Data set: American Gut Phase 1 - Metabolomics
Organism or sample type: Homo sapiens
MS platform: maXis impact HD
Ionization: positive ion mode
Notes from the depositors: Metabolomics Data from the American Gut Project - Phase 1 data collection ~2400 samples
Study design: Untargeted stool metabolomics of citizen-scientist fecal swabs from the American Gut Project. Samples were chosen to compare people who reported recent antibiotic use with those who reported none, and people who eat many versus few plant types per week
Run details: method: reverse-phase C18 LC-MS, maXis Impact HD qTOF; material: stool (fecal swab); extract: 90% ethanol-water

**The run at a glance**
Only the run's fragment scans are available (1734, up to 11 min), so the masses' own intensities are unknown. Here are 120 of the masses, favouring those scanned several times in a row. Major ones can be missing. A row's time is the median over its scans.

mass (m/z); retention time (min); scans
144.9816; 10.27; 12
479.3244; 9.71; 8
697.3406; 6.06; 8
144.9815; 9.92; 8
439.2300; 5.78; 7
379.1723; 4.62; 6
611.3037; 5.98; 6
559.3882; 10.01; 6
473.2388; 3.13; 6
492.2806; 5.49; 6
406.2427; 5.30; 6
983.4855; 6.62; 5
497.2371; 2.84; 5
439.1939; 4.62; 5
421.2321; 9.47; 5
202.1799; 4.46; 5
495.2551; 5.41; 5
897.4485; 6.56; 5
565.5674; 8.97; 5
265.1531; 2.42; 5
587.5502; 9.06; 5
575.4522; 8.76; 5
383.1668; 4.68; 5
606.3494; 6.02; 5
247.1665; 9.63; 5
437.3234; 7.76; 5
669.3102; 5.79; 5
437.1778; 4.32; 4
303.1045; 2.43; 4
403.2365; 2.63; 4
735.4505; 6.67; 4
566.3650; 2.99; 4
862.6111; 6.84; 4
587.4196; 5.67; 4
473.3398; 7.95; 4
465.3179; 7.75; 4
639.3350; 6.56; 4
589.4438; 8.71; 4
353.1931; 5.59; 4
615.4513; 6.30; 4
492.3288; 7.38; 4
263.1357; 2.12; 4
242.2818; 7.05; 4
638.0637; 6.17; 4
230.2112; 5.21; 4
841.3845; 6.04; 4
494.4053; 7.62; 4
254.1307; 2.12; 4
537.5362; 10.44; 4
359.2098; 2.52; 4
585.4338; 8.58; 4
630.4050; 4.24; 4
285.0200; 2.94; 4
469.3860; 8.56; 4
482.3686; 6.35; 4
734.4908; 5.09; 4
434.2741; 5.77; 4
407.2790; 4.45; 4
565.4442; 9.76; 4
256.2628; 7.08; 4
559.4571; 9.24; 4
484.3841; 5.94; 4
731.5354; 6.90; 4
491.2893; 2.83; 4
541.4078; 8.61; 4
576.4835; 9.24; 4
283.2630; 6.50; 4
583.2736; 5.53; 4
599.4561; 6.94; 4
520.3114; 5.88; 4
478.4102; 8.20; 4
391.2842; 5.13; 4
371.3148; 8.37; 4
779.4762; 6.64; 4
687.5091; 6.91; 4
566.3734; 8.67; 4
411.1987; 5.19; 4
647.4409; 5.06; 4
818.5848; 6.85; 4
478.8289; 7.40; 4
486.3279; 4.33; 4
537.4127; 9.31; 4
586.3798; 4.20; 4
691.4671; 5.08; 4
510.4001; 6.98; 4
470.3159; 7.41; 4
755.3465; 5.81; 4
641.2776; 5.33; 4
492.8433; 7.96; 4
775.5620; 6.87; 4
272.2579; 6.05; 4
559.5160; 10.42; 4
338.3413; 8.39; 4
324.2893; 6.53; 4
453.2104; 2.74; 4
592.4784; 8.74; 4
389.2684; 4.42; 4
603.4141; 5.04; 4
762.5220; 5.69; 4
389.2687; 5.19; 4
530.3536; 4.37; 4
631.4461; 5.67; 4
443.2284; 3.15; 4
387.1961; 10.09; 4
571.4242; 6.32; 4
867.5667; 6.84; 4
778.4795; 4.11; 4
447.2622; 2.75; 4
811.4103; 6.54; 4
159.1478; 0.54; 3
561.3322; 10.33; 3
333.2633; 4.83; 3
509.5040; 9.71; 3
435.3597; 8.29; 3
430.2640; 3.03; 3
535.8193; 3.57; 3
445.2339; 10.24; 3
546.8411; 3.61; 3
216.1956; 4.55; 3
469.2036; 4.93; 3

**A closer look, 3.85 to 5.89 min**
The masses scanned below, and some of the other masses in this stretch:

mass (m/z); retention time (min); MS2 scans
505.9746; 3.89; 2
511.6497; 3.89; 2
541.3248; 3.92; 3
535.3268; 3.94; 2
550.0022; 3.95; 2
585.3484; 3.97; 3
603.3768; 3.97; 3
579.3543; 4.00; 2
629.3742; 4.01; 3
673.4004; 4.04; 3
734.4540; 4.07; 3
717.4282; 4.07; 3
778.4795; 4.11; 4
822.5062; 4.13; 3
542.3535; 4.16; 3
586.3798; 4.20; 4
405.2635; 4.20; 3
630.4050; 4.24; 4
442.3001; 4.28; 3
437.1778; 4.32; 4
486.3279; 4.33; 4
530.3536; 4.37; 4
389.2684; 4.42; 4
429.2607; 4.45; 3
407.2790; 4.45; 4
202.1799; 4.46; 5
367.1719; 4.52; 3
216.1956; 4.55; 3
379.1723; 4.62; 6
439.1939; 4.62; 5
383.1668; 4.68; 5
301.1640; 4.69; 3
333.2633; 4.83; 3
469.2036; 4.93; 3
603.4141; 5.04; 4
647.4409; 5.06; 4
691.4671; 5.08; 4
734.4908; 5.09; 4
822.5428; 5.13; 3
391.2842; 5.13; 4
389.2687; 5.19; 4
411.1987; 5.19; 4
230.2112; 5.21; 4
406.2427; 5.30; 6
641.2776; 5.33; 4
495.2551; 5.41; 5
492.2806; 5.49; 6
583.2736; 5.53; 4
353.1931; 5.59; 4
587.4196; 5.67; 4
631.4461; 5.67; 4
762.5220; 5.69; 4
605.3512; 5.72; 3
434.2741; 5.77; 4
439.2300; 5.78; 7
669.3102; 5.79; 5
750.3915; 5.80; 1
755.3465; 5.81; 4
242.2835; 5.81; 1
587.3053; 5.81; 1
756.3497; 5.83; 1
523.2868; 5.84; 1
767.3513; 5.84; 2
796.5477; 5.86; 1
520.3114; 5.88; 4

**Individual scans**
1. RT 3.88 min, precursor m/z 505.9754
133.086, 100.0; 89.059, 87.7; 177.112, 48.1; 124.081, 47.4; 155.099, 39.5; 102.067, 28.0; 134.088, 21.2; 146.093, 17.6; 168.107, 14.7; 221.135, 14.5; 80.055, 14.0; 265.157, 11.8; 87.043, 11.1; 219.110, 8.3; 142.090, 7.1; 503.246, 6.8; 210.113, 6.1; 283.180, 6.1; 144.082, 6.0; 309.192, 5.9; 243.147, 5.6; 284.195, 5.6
Small ions: 133.086 C6H13O3+, 89.059 C4H9O2+. Often a marker: 133.086 (polyethylene glycol unit), 89.059 (polyethylene glycol unit); isomers are possible. Formula: undetermined. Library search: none.

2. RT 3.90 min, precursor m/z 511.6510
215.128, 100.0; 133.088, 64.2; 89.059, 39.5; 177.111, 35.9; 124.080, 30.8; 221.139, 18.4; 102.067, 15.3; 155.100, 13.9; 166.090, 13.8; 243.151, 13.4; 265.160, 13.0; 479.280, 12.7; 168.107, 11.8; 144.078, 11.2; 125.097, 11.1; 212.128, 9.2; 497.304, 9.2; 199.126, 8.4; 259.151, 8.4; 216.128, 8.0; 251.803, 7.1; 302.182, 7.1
Small ions: 125.097 C8H13O+, 89.059 C4H9O2+. Often a marker: 89.059 (polyethylene glycol unit); isomers are possible. Formula: undetermined. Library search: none.

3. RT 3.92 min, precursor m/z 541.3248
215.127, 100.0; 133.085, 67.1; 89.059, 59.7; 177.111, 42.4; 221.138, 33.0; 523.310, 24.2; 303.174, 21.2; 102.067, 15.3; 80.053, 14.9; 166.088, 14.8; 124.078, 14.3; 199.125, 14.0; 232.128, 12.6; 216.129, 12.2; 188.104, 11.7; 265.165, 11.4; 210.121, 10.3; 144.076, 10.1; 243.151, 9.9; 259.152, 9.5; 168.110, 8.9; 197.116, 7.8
Tentative composition C25H49O12+. A better scan would help confirm this.
Ranked candidates for C25H48O12 [M+H]+:
- 0.10 O=C(O)CCCCCCCC(=O)OCCOCCOCCOCCOCCOCCOCCOCCO (in silico)
- 0.90 not listed
Annotated peaks:
- 89.059 C4H9O2+
- 133.085 C6H13O3+
- 177.111 C8H17O4+
- 197.116 C11H17O3+
- 215.127 C11H19O4+
- 221.138 C10H21O5+
- 259.152 C13H23O5+
- 265.165 C12H25O6+
- 523.310 C25H47O11+ (loss of H2O)

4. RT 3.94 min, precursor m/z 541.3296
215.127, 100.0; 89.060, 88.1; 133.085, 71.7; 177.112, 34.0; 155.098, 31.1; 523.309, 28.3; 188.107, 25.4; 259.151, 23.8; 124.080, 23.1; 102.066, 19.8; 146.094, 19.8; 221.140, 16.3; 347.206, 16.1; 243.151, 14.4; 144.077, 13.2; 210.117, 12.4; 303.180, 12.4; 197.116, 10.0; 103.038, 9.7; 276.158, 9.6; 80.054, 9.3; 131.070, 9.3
Small ions: 103.038 C4H7O3+, 89.060 C4H9O2+. Often a marker: 89.060 (polyethylene glycol unit); isomers are possible. Formula: undetermined. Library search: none.

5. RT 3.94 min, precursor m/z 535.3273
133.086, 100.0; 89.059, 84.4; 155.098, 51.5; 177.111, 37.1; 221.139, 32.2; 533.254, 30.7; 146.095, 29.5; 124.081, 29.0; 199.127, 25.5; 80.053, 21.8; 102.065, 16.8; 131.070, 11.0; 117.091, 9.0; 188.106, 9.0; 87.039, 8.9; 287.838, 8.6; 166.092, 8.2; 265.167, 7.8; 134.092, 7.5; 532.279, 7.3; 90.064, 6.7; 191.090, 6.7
Tentative composition C30H47O8+. A better scan would help confirm this.
Annotated peaks:
- 117.091 C6H13O2+
- 131.070 C6H11O3+
- 191.090 C8H15O5+

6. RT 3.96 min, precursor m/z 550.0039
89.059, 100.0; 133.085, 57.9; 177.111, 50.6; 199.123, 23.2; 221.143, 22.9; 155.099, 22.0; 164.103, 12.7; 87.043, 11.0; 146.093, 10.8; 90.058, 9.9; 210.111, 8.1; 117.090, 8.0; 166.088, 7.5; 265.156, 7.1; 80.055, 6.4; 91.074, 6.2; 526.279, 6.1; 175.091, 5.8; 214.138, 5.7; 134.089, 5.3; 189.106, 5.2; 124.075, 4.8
Small ions: 91.074 C4H11O2+, 89.059 C4H9O2+, 87.043 C4H7O2+. Often a marker: 89.059 (polyethylene glycol unit); isomers are possible. Formula: undetermined. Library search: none.

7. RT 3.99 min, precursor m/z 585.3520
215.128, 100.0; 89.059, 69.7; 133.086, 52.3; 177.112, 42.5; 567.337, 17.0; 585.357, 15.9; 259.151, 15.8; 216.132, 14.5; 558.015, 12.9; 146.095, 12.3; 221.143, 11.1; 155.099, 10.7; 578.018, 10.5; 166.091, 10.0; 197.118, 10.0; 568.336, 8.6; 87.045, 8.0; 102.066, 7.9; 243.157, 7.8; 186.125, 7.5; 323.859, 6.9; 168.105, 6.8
Tentative composition C27H53O13+. A better scan would help confirm this.
Ranked candidates for C27H52O13 [M+H]+:
- 0.30 C#CCOCCOCCOCCOCCOCCOCCOCCOCCOCCOCCOCCOCCO
- 0.70 not listed
Annotated peaks:
- 87.045 C4H7O2+
- 89.059 C4H9O2+
- 133.086 C6H13O3+
- 177.112 C8H17O4+
- 215.128 C11H19O4+
- 567.337 C27H51O12+ (loss of H2O)

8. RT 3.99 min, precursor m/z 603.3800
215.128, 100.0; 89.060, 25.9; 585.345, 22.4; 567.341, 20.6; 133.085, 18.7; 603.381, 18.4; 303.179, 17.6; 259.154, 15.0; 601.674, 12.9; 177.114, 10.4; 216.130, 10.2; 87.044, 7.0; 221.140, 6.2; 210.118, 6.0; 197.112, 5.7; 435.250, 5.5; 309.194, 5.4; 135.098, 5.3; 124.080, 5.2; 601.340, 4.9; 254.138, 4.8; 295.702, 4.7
Small ions: 89.060 C4H9O2+, 87.044 C4H7O2+. Often a marker: 89.060 (polyethylene glycol unit); isomers are possible. Formula: undetermined. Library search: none.

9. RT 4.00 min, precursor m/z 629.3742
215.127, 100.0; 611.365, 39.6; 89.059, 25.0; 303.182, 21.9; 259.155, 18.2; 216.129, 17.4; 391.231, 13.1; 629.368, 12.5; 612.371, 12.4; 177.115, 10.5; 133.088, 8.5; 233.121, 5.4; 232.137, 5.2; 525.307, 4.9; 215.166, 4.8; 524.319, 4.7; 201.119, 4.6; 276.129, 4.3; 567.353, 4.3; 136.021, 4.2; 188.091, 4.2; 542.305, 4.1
Tentative composition C29H57O14+. A better scan would help confirm this.
Ranked candidates for C29H56O14 [M+H]+:
- 0.24 C#CCOCCOCCOCCOCCOCCOCCOCCOCCOCCOCCOCCOCCOCCO
- 0.76 not listed
Annotated peaks:
- 89.059 C4H9O2+
- 215.127 C11H19O4+
- 391.231 C19H35O8+
- 525.307 C28H45O9+
- 611.365 C29H55O13+ (loss of H2O)

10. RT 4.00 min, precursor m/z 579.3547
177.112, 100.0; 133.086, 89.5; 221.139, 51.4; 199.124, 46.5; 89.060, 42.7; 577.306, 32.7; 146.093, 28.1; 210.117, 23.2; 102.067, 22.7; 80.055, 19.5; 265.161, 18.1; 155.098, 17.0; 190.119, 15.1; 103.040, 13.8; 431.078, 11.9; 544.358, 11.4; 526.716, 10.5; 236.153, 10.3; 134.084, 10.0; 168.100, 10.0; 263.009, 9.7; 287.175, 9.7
Tentative composition C32H51O9+. A better scan would help confirm this.

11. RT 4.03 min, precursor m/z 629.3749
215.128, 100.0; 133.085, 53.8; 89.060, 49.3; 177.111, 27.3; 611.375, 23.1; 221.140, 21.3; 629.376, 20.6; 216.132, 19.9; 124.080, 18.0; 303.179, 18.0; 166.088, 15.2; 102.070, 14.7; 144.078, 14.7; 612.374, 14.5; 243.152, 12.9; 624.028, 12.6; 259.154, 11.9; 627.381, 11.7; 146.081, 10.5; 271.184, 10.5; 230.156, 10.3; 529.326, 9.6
Tentative composition C29H57O14+. A better scan would help confirm this.

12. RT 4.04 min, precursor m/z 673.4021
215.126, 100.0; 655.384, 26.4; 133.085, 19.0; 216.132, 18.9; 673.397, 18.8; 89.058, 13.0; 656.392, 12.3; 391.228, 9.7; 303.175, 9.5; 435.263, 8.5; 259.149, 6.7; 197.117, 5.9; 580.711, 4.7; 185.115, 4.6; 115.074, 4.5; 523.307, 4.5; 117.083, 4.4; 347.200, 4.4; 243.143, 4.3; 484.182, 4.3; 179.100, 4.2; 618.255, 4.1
Tentative composition C31H61O15+. A better scan would help confirm this.
Annotated peaks:
- 133.085 C6H13O3+
- 197.117 C11H17O3+
- 215.126 C11H19O4+
- 303.175 C22H23O+
- 347.200 C24H27O2+
- 673.397 precursor

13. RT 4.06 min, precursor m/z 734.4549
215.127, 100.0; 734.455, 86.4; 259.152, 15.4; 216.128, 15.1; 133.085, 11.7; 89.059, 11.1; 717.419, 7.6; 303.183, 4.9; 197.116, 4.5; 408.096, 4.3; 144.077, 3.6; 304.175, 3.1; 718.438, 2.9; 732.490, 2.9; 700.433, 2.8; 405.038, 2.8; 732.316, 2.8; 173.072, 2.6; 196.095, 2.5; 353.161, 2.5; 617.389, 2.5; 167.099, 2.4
Ion C33H68NO16+, likely [M+NH4]+ of C33H64O16; structure open.
Ranked candidates for C33H64O16 [M+NH4]+:
- 0.19 O=C(O)CCCCCCCC(=O)OCCOCCOCCOCCOCCOCCOCCOCCOCCOCCOCCOCCO (in silico)
- 0.81 not listed
Annotated peaks:
- 89.059 C4H9O2+
- 133.085 C6H13O3+
- 197.116 C11H17O3+
- 215.127 C11H19O4+
- 259.152 C13H23O5+
- 408.096 C11H22NO15+
- 734.455 precursor

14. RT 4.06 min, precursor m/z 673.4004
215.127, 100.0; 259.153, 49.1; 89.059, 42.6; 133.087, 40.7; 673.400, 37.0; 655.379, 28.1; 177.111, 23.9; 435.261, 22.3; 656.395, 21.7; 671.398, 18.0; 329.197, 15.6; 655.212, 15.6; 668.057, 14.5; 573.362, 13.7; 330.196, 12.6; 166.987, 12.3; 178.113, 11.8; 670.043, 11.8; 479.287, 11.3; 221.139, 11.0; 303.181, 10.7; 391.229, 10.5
Tentative composition C31H61O15+.
Ranked candidates for C31H60O15 [M+H]+:
- 0.12 C#CCOCCOCCOCCOCCOCCOCCOCCOCCOCCOCCOCCOCCOCCOCCO
- 0.03 CC=C(C)C(=O)OCCOCCOCCOCCOCCOCCOCCOCCOCCOCCOCCOCCOCCO
- 0.03 CC(C)=CC(=O)OCCOCCOCCOCCOCCOCCOCCOCCOCCOCCOCCOCCOCCO
- 0.82 not listed
Annotated peaks:
- 89.059 C4H9O2+
- 133.087 C6H13O3+
- 177.111 C8H17O4+
- 215.127 C11H19O4+
- 221.139 C10H21O5+
- 259.153 C13H23O5+
- 303.181 C15H27O6+
- 330.196 C24H26O+•
- 479.287 C23H43O10+ (loss of C8H18O5)
- 573.362 C30H53O10+

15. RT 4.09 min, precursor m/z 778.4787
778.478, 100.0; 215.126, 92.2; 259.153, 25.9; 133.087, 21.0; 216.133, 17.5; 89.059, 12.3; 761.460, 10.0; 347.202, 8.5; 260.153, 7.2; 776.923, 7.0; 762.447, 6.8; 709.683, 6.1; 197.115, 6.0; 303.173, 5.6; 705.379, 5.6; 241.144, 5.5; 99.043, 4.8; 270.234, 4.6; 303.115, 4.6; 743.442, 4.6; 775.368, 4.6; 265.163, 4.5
Tentative composition C35H72NO17+.
Ranked candidates for C35H68O17 [M+NH4]+:
- 0.21 C#CCOCCOCCOCCOCCOCCOCCOCCOCCOCCOCCOCCOCCOCCOCCOCCOCCO
- 0.79 not listed
Annotated peaks:
- 89.059 C4H9O2+
- 99.043 C5H7O2+
- 215.126 C11H19O4+
- 241.144 C13H21O4+
- 259.153 C13H23O5+
- 265.163 C12H25O6+
- 303.115 C24H15+
- 303.173 C22H23O+
- 743.442 C35H67O16+ (loss of H2O + NH3)
- 762.447 C34H68NO17+ (loss of CH4)
- 778.478 precursor

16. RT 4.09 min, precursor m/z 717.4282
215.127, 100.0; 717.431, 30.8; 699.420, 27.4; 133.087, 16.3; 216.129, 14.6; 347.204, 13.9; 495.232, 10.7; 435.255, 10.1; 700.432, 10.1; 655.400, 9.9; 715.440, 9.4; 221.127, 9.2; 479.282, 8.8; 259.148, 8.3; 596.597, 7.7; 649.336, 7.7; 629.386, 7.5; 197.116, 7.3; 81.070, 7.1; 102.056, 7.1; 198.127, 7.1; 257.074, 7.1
Elutes with scan 13, and together they fit one molecule, C33H64O16, as [M+NH4]+ there and [M+H]+ here. The ion is then C33H65O16+.
Ranked candidates for C33H64O16 [M+H]+:
- 0.19 O=C(O)CCCCCCCC(=O)OCCOCCOCCOCCOCCOCCOCCOCCOCCOCCOCCOCCO (in silico)
- 0.81 not listed
Annotated peaks:
- 81.070 C6H9+
- 133.087 C6H13O3+
- 197.116 C11H17O3+
- 215.127 C11H19O4+
- 259.148 C20H19+
- 347.204 C17H31O7+
- 479.282 C23H43O10+
- 717.431 precursor

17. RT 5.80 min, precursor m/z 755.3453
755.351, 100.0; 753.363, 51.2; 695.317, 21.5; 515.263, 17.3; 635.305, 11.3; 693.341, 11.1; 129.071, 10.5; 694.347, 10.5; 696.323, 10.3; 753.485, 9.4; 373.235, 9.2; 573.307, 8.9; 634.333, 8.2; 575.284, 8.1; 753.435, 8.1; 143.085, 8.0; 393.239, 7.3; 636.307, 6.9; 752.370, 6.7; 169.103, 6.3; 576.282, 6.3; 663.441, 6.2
Mass differences fit C6H12O6 to 575.284. Small ions: 143.085 C11H11+. Formula: undetermined. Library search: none.

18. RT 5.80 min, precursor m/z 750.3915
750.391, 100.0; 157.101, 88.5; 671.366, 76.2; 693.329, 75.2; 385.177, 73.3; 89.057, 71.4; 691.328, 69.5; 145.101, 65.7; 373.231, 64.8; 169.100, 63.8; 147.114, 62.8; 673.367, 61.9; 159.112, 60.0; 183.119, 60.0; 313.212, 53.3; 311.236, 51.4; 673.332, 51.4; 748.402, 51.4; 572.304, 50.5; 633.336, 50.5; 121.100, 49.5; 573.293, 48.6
Tentative composition C35H60NO16+. A better scan would help confirm this.

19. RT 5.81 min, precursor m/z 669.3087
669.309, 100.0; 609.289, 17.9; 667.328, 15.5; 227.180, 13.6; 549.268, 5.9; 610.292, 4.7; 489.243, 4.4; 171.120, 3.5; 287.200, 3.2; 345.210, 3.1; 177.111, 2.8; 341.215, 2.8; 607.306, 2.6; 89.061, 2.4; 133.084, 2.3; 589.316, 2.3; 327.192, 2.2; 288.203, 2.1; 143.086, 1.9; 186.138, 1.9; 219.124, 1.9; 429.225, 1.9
Tentative composition C31H50NaO14+.

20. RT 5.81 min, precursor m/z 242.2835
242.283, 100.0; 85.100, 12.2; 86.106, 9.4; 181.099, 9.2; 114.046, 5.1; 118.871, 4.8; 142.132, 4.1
Ion formula C16H36N+; adduct and structure open.

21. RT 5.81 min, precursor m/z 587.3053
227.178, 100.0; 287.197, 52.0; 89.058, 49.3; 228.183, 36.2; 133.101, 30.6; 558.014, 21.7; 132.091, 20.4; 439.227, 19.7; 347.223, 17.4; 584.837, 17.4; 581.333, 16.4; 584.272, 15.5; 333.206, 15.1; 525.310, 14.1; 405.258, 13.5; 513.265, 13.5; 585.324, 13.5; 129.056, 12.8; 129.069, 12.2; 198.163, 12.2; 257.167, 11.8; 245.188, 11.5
Tentative composition C29H47O12+. A better scan would help confirm this.

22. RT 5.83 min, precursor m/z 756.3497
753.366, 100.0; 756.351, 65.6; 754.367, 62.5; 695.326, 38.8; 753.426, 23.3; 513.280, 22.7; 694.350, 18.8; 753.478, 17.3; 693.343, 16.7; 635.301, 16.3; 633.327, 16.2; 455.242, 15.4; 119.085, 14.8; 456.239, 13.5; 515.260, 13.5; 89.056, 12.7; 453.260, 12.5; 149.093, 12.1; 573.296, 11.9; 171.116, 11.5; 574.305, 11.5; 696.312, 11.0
Small ions: 171.116 C13H15+, 119.085 C9H11+. Formula: undetermined. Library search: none.

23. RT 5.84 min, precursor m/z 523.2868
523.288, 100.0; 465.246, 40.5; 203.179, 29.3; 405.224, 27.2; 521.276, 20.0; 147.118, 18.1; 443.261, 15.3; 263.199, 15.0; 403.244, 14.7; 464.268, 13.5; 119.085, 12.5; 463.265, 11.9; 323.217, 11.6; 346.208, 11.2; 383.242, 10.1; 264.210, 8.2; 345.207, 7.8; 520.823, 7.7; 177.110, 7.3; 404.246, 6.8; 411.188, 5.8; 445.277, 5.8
Ion C26H44NaO9+, likely [M+Na]+ of C26H44O9; structure open.

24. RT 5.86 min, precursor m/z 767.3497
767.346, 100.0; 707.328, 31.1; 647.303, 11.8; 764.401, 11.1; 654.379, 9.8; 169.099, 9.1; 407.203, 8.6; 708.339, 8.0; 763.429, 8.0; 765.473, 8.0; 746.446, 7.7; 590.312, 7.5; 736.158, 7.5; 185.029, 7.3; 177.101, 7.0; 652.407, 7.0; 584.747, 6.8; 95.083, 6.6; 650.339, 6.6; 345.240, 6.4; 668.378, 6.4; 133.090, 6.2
Tentative composition C36H56NaO16+. A better scan would help confirm this.

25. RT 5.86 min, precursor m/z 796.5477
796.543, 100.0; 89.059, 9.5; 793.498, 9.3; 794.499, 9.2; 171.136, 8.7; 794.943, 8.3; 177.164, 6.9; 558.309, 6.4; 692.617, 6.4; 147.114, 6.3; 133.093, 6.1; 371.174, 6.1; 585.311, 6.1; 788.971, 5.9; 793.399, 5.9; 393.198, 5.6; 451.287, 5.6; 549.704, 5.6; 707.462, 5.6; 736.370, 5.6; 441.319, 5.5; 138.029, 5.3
Tentatively the lipid PS O-38:5 (C44H78NO9P, [M+H]+).

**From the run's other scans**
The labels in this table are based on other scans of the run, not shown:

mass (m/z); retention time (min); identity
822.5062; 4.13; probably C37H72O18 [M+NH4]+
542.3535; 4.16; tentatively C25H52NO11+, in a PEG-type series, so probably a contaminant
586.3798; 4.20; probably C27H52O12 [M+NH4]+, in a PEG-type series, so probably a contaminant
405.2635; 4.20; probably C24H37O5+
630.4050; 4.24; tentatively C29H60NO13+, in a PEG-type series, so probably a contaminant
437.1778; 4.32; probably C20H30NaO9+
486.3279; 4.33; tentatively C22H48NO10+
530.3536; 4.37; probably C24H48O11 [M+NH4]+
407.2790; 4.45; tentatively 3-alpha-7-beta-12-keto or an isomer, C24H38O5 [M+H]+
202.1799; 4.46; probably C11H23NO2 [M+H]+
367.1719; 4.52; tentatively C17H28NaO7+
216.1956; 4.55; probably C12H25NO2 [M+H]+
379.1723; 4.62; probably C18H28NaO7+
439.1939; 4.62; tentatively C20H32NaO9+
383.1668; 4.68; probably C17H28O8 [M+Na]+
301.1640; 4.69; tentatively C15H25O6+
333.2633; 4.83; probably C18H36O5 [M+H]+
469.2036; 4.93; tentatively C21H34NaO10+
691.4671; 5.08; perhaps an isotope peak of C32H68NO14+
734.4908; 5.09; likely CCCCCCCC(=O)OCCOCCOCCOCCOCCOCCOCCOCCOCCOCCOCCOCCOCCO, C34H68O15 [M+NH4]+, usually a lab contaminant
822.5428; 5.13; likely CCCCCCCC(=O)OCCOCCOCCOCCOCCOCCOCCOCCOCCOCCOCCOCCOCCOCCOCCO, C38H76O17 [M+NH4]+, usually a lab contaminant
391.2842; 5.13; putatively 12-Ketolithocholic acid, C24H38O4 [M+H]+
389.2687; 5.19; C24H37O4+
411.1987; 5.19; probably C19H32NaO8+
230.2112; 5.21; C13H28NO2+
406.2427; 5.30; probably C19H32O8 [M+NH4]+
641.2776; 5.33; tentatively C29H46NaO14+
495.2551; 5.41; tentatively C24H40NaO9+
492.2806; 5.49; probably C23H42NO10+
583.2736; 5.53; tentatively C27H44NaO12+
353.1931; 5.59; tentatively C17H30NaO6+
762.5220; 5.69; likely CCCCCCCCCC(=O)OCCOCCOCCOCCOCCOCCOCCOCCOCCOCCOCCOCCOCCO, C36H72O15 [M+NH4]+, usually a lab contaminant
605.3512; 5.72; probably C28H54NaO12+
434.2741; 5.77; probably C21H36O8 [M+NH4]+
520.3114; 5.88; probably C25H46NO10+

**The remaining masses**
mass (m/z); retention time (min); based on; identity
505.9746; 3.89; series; probably a PEG-type polymer or detergent, in a series with steps of C2H4O
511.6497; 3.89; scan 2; unknown
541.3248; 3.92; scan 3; tentatively C25H49O12+, in a PEG-type series, so probably a contaminant
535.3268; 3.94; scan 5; tentatively C30H47O8+, in a PEG-type series, so probably a contaminant
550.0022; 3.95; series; probably a PEG-type polymer or detergent, in a series with steps of C2H4O
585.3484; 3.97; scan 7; tentatively C27H53O13+, in a PEG-type series, so probably a contaminant
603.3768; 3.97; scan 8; unknown
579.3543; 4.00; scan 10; tentatively C32H51O9+, in a PEG-type series, so probably a contaminant
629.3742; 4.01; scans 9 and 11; tentatively C29H57O14+, in a PEG-type series, so probably a contaminant
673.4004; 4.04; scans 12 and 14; tentatively C31H61O15+, in a PEG-type series, so probably a contaminant
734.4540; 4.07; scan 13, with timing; probably [M+NH4]+ of the molecule that gives 717.4282 (C33H64O16), in a PEG-type series, so probably a contaminant
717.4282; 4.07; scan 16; probably C33H64O16 [M+H]+, in a PEG-type series, so probably a contaminant
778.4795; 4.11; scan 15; tentatively C35H72NO17+
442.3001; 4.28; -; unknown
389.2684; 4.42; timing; probably [M+H-H2O]+ of the molecule that gives 407.2790 (tentatively 3-alpha-7-beta-12-keto or an isomer)
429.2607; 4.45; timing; probably [M+Na]+ of the molecule that gives 407.2790 (tentatively 3-alpha-7-beta-12-keto or an isomer)
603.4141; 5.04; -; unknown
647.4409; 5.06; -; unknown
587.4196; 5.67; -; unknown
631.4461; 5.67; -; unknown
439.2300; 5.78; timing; probably [M+Na]+ of the molecule that gives 434.2741 (C21H36O8)
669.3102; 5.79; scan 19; tentatively C31H50NaO14+
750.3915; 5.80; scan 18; tentatively C35H60NO16+
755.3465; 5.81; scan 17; unknown
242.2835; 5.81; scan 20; probably C16H36N+
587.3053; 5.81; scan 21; tentatively C29H47O12+
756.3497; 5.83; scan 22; unknown
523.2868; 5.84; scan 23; probably C26H44O9 [M+Na]+
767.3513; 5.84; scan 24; tentatively C36H56NaO16+
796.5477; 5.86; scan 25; tentatively PS O-38:5, C44H78NO9P [M+H]+

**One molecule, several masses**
- At 4.07 min, 2 masses probably come from one molecule, C33H64O16, in a PEG-type series, so probably a contaminant: 717.4282 [M+H]+ and 734.4540 [M+NH4]+.
- At 4.45 min, 3 masses probably come from one molecule, tentatively 3-alpha-7-beta-12-keto or an isomer (C24H38O5): 407.2790 [M+H]+, 429.2607 [M+Na]+ and 389.2684 [M+H-H2O]+.
- At 5.77 min, 2 masses probably come from one molecule, C21H36O8: 434.2741 [M+NH4]+ and 439.2300 [M+Na]+.